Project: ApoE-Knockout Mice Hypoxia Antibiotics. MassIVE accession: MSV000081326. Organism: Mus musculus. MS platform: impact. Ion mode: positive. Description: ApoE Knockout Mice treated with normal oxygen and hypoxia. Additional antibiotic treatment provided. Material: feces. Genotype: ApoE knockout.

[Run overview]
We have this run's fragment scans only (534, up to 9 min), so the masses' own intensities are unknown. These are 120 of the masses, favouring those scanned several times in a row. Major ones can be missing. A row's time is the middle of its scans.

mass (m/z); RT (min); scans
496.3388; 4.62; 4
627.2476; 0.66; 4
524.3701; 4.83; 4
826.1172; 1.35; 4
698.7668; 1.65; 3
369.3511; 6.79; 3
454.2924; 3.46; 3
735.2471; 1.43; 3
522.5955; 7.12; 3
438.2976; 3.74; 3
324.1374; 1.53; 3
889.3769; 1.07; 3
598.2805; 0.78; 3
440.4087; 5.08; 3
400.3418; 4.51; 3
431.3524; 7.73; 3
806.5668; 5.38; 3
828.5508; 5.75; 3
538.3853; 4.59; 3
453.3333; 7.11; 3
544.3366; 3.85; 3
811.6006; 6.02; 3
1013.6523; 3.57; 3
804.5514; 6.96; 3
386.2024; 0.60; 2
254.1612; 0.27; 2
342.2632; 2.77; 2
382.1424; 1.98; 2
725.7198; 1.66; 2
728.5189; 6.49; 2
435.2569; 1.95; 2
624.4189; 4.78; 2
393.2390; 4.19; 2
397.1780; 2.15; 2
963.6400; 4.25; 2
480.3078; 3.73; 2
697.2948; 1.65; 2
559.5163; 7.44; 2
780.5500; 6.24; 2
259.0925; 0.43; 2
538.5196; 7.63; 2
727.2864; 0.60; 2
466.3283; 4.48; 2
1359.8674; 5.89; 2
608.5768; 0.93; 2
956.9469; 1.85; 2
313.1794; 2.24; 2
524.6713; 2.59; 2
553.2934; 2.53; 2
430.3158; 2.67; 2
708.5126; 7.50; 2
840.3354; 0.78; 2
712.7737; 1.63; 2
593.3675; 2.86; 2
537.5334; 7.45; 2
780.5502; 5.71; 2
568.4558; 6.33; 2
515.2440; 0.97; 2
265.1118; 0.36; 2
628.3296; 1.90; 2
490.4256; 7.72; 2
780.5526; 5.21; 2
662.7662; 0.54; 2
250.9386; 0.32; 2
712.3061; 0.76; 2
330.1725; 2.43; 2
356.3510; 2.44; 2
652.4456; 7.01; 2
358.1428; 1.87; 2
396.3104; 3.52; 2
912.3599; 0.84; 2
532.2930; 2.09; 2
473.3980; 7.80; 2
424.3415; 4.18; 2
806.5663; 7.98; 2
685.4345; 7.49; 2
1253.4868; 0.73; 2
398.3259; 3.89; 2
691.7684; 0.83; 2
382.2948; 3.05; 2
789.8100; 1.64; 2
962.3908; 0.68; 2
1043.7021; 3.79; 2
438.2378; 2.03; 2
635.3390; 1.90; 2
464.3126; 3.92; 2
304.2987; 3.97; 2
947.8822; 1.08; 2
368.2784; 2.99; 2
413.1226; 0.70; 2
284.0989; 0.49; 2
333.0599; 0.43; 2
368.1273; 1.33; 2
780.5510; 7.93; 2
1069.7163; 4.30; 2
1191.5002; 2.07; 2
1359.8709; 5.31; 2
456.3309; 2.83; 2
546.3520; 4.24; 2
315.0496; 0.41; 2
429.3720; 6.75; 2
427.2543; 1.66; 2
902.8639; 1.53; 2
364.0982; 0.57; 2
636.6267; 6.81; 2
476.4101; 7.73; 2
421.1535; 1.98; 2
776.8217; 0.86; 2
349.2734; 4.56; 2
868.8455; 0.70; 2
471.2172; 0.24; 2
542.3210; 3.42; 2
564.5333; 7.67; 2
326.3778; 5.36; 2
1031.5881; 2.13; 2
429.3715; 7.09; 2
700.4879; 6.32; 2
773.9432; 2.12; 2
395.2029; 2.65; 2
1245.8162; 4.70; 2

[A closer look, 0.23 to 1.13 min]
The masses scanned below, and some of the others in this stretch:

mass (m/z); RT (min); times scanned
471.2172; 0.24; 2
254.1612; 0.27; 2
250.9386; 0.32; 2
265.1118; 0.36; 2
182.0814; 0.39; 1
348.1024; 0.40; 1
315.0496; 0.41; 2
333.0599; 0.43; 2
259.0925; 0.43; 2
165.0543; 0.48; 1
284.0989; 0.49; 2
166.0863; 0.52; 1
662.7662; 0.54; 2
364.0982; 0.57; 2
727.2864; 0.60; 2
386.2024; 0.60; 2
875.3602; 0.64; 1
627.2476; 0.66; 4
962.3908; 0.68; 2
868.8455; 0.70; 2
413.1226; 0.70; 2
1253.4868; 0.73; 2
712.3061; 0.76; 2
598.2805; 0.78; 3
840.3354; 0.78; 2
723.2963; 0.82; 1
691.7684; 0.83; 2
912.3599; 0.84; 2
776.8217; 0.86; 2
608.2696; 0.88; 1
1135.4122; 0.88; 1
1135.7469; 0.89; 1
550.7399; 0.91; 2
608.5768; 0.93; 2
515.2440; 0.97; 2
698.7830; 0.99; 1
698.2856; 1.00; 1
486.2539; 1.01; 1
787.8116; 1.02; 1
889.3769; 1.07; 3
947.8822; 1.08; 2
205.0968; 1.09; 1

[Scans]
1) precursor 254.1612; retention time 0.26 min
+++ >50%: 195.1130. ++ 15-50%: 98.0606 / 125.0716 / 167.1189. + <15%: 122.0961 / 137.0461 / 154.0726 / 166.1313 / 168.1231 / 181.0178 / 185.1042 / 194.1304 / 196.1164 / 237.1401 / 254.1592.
Tentatively Verpacamide A, NC(N)=NCCCC1NC(=O)C2CCCN2C1=O or a related isomer (C11H19N5O2, [M+H]+). Confidence 0.65. Class: Carboxylic acids and derivatives.
Annotated peaks: 254.1592 precursor | 195.1130 C10H15N2O2+ loss of CH5N3 | 154.0726 C5H8N5O+ | 125.0716 C6H9N2O+ | 122.0961 C8H12N+ | 98.0606 C5H8NO+

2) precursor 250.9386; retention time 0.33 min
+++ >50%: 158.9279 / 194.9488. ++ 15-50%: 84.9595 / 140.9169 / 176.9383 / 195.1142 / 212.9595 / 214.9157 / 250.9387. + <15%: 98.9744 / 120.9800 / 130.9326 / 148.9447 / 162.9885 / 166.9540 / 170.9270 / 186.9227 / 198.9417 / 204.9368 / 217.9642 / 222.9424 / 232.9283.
Likely inorganic or metal-containing ion. Confidence 0.80.

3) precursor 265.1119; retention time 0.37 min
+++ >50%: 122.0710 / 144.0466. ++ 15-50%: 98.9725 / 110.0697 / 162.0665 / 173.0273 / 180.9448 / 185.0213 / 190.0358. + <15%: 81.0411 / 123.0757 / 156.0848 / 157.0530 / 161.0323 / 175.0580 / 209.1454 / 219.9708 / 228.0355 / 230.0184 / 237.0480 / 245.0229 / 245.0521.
Ion formula probably C12H17N4OS+. Confidence 0.89. Class: Diazines.
Annotated peaks: 162.0665 C8H8N3O+ | 157.0530 C10H7NO+• | 156.0848 C8H14NS+ | 122.0710 C6H8N3+

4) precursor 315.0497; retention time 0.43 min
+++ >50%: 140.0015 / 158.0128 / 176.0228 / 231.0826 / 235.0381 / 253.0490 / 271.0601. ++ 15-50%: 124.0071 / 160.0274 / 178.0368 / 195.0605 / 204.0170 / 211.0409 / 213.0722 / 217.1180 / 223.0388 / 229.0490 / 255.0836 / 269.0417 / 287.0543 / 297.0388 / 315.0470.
Composition C16H11O7+; not identified further. A better scan would help confirm this.

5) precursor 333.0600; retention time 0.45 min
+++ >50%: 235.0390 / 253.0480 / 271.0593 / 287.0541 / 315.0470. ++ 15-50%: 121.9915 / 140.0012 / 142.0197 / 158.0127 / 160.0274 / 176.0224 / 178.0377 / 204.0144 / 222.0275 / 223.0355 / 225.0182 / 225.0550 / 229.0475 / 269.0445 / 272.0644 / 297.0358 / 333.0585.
Neutral losses: CH2O2 to 287.0541, CH2O2 + H2O to 269.0445. Formula candidates: C10H14N4O7P+, score 0.15. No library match.

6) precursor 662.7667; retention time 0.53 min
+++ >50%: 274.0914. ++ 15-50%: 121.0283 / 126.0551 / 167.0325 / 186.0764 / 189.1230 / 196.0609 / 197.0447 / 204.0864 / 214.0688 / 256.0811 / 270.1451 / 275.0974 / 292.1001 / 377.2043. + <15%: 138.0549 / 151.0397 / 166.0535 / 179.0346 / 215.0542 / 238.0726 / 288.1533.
By mass alone: 138.0549 C7H8NO2+, 126.0551 C6H8NO2+. No formula scored well. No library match.

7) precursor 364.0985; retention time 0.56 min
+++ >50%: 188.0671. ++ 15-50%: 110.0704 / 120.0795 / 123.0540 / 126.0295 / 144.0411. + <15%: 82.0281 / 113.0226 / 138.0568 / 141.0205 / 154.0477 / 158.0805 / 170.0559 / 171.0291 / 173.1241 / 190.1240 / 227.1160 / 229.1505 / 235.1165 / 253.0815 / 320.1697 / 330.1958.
Ion formula probably C12H18N3O10+. Confidence 0.58.
Annotated peaks: 253.0815 C11H13N2O5+ | 188.0671 C6H10N3O4+ | 171.0291 C7H7O5+ | 170.0559 C6H8N3O3+ | 158.0805 C7H12NO3+ | 144.0411 C4H6N3O3+ | 126.0295 C4H4N3O2+ | 113.0226 C5H5O3+ | 110.0704 C5H8N3+ | 82.0281 C4H4NO+
Ranked candidates for C12H17N3O10 [M+H]+: 0.40 O=C(O)C1OC(OCCn2c([N+](=O)[O-])cnc2CO)C(O)C(O)C1O | 0.03 O=C(O)C1OC(OCc2ncc([N+](=O)[O-])n2CCO)C(O)C(O)C1O (in silico) | 0.57 none of these

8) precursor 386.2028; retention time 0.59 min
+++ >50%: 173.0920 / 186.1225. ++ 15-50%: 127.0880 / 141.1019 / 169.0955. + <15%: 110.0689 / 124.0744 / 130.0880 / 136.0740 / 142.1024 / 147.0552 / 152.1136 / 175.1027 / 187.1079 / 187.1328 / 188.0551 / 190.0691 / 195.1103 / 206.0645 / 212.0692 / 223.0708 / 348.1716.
Likely formula C16H27N5O6 ([M+H]+, ion C16H28N5O6+). A better scan would help confirm this. Confidence 0.91.
Annotated peaks: 223.0708 C10H11N2O4+ | 188.0551 C7H10NO5+ | 187.1328 C10H19O3+ | 187.1079 C8H15N2O3+ | 186.1225 C8H16N3O2+ | 173.0920 C7H13N2O3+ | 169.0955 C6H11N5O+• | 147.0552 C8H7N2O+ | 141.1019 C7H13N2O+
Ranked candidates for C16H27N5O6 [M+H]+: 0.17 CC(C)C(NC(=O)C(N)CC(N)=O)C(=O)N1CCCC1C(=O)NCC(=O)O (in silico) | 0.83 none of these

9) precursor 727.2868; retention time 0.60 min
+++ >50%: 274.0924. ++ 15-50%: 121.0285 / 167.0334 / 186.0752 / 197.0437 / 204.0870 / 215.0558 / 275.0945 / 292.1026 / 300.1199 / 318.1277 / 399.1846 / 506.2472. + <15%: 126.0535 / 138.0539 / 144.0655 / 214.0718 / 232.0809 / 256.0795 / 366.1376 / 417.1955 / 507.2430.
By mass alone: 144.0655 C6H10NO3+. Formula candidates: C28H47N4O18+, score 0.12; C40H43N2O11+, score 0.09. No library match.

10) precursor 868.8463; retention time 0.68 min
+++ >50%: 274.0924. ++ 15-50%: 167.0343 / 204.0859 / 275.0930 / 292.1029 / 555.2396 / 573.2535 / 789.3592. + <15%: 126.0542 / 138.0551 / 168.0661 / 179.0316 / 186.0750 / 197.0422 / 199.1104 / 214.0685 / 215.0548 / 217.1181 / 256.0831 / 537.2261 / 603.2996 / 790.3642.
By mass alone: 168.0661 C8H10NO3+, 138.0551 C7H8NO2+. No formula scored well. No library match.

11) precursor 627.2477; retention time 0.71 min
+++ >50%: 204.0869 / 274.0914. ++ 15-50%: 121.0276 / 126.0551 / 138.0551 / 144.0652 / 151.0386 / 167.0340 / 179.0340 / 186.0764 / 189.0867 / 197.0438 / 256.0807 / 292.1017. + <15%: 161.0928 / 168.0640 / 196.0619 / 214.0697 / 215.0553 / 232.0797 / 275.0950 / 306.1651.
By mass alone: 144.0652 C6H10NO3+, 138.0551 C7H8NO2+, 126.0551 C6H8NO2+. No formula scored well. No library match.

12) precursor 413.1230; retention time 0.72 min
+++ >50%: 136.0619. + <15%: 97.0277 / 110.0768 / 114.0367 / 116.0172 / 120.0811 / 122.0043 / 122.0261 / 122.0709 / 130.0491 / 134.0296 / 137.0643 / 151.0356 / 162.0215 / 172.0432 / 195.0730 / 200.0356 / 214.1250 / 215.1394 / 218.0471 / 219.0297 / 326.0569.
Likely formula C15H20N6O6S ([M+H]+, ion C15H21N6O6S+). Confidence 0.91. Class: 5'-deoxyribonucleosides. A better scan would help confirm this.
Annotated peaks: 162.0215 C5H8NO3S+ | 136.0619 C5H6N5+ | 130.0491 C5H8NO3+ | 122.0709 C6H8N3+ | 122.0261 C3H8NO2S+ | 97.0277 C5H5O2+
Ranked candidates for C15H20N6O6S [M+H]+: 0.18 CC(=O)NC(CSCC1OC(n2cnc3c(N)ncnc32)C(O)C1O)C(=O)O (in silico) | 0.82 none of these

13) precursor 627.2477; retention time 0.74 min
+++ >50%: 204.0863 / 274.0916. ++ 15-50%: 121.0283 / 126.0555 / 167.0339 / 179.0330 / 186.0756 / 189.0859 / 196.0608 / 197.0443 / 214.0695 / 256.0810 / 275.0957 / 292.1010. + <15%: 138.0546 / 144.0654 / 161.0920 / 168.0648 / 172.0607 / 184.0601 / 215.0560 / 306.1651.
By mass alone: 161.0920 C6H13N2O3+, 144.0654 C6H10NO3+, 126.0555 C6H8NO2+. No formula scored well. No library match.

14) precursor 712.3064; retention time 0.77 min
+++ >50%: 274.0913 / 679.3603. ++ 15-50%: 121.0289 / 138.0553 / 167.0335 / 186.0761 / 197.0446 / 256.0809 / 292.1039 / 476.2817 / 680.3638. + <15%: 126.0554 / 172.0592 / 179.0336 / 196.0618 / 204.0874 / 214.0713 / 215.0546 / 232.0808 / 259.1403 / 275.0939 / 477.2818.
By mass alone: 138.0553 C7H8NO2+, 126.0554 C6H8NO2+. No formula scored well. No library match.

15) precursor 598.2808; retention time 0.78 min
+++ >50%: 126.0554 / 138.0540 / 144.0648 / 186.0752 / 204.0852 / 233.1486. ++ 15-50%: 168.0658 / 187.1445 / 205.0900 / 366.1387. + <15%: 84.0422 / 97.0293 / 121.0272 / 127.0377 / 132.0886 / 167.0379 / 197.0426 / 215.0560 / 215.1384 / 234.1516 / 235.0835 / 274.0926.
Likely formula C24H43N3O14 ([M+H]+, ion C24H44N3O14+). Confidence 0.96. Class: Organooxygen compounds.
Annotated peaks: 366.1387 C14H24NO10+ | 274.0926 C11H16NO7+ | 235.0835 C12H13NO4+• | 233.1486 C10H21N2O4+ | 215.1384 C10H19N2O3+ | 187.1445 C9H19N2O2+ | 186.0752 C8H12NO4+ | 168.0658 C8H10NO3+ | 144.0648 C6H10NO3+ | 138.0540 C7H8NO2+ | 126.0554 C6H8NO2+
Ranked candidates for C24H43N3O14 [M+H]+: 0.08 CCC(C)C(NC(=O)C(N)C(C)OC1OC(CO)C(O)C(OC2OC(CO)C(O)C(O)C2O)C1NC(C)=O)C(=O)O (in silico) | 0.04 CC(=O)NC1C(OC(C)C(N)C(=O)NC(CC(C)C)C(=O)O)OC(CO)C(O)C1OC1OC(CO)C(O)C(O)C1O (in silico) | 0.88 none of these

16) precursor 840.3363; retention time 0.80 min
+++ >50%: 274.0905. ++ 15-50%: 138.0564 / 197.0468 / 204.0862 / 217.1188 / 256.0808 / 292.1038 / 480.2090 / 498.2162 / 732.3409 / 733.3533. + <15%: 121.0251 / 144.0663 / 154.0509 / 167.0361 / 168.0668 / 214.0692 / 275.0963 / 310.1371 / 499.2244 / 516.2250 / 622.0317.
No formula scored well. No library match.

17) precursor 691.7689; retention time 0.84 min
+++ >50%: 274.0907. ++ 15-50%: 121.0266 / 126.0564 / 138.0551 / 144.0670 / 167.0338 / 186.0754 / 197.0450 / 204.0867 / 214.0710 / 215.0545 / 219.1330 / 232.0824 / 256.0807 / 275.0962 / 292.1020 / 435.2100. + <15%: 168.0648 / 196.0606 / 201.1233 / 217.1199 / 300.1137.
By mass alone: 138.0551 C7H8NO2+. No formula scored well. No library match.

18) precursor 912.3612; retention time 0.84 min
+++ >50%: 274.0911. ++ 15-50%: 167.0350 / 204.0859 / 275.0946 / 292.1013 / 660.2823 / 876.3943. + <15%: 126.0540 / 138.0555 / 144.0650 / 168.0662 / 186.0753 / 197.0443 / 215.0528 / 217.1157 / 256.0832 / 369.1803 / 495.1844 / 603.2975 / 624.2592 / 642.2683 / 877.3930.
By mass alone: 168.0662 C8H10NO3+, 144.0650 C6H10NO3+, 138.0555 C7H8NO2+. No formula scored well. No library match.

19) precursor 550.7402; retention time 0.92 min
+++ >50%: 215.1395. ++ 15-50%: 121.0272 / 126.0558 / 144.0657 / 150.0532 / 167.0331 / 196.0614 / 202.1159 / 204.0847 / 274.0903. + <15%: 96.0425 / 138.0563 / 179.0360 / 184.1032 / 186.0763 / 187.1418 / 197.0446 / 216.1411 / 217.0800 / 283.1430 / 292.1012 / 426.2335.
By mass alone: 144.0657 C6H10NO3+. No formula scored well. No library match.

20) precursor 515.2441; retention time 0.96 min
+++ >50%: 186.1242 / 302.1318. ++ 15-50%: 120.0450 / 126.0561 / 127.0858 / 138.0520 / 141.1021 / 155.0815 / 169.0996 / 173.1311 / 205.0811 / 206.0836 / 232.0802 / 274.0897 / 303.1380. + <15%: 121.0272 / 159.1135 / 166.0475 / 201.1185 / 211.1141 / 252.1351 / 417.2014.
Likely formula C21H34N6O9 ([M+H]+, ion C21H35N6O9+). A better scan would help confirm this. Confidence 0.84.
Annotated peaks: 417.2014 C20H27N5O5+• | 274.0897 C9H14N4O6+• | 206.0836 C14H10N2+• | 205.0811 C7H13N2O5+ | 186.1242 C8H16N3O2+ | 159.1135 C7H15N2O2+ | 155.0815 C7H11N2O2+ | 141.1021 C7H13N2O+ | 127.0858 C6H11N2O+ | 121.0272 C5H3N3O+• | 120.0450 C7H6NO+
Ranked candidates for C21H34N6O9 [M+H]+: 0.17 CC(C)C(NC(=O)C(N)CC(N)=O)C(=O)N1CCCC1C(=O)NCC(=O)NC(CCC(=O)O)C(=O)O (in silico) | 0.83 none of these

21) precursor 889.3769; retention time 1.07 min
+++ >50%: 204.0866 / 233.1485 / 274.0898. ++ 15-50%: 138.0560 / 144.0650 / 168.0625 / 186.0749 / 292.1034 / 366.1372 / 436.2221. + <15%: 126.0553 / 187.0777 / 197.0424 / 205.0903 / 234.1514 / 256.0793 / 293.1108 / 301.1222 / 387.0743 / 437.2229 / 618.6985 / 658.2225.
Ion formula probably C35H61N4O22+. Confidence 0.71.
Annotated peaks: 436.2221 C25H30N3O4+ | 301.1222 C21H17O2+ | 292.1034 C11H18NO8+ | 233.1485 C10H21N2O4+ | 204.0866 C8H14NO5+ | 197.0424 C7H7N3O4+• | 144.0650 C6H10NO3+ | 126.0553 C6H8NO2+

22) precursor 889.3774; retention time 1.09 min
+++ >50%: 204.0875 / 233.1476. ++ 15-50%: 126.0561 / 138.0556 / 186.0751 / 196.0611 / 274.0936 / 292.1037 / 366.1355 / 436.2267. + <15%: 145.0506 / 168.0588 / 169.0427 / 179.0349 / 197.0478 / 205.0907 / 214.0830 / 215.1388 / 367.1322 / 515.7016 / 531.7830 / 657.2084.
Ion formula probably C35H61N4O22+. Confidence 0.71.
Annotated peaks: 366.1355 C9H24N3O12+ | 292.1037 C11H18NO8+ | 274.0936 C14H14N2O4+• | 215.1388 C10H19N2O3+ | 214.0830 C8H12N3O4+ | 204.0875 C8H14NO5+ | 196.0611 C9H10NO4+ | 186.0751 C8H12NO4+ | 145.0506 C7H5N4+ | 138.0556 C7H8NO2+

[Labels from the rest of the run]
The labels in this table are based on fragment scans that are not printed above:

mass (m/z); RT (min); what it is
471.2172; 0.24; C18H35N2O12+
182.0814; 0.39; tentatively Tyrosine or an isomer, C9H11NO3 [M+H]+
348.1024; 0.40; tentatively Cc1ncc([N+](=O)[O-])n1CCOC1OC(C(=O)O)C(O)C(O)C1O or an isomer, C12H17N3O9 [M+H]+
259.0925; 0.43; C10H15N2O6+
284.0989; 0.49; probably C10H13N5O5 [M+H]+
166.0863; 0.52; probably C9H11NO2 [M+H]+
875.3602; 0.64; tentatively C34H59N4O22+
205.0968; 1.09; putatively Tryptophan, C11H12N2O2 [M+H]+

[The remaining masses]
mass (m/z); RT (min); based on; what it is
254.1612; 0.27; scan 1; tentatively Verpacamide A or an isomer, C11H19N5O2 [M+H]+
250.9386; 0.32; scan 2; probably an inorganic or metal-containing ion
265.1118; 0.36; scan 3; tentatively C12H17N4OS+
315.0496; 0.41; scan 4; probably C16H11O7+
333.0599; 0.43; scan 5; unlabelled
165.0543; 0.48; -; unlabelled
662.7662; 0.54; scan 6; unlabelled
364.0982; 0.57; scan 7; tentatively C12H18N3O10+
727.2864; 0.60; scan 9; unlabelled
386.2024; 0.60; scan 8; probably C16H27N5O6 [M+H]+
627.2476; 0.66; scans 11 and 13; unlabelled
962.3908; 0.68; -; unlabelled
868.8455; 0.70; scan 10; unlabelled
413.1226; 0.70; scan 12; probably C15H20N6O6S [M+H]+
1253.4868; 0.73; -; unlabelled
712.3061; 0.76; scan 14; unlabelled
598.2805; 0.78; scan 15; probably C24H43N3O14 [M+H]+
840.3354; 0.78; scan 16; unlabelled
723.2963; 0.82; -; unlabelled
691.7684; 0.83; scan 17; unlabelled
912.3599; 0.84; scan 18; unlabelled
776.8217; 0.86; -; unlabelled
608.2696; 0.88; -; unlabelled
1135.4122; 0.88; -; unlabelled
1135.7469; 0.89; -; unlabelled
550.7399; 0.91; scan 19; unlabelled
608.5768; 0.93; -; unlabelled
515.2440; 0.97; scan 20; probably C21H34N6O9 [M+H]+
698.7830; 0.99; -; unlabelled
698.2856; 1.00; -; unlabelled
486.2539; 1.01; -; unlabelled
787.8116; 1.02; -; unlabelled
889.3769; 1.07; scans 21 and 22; tentatively C35H61N4O22+
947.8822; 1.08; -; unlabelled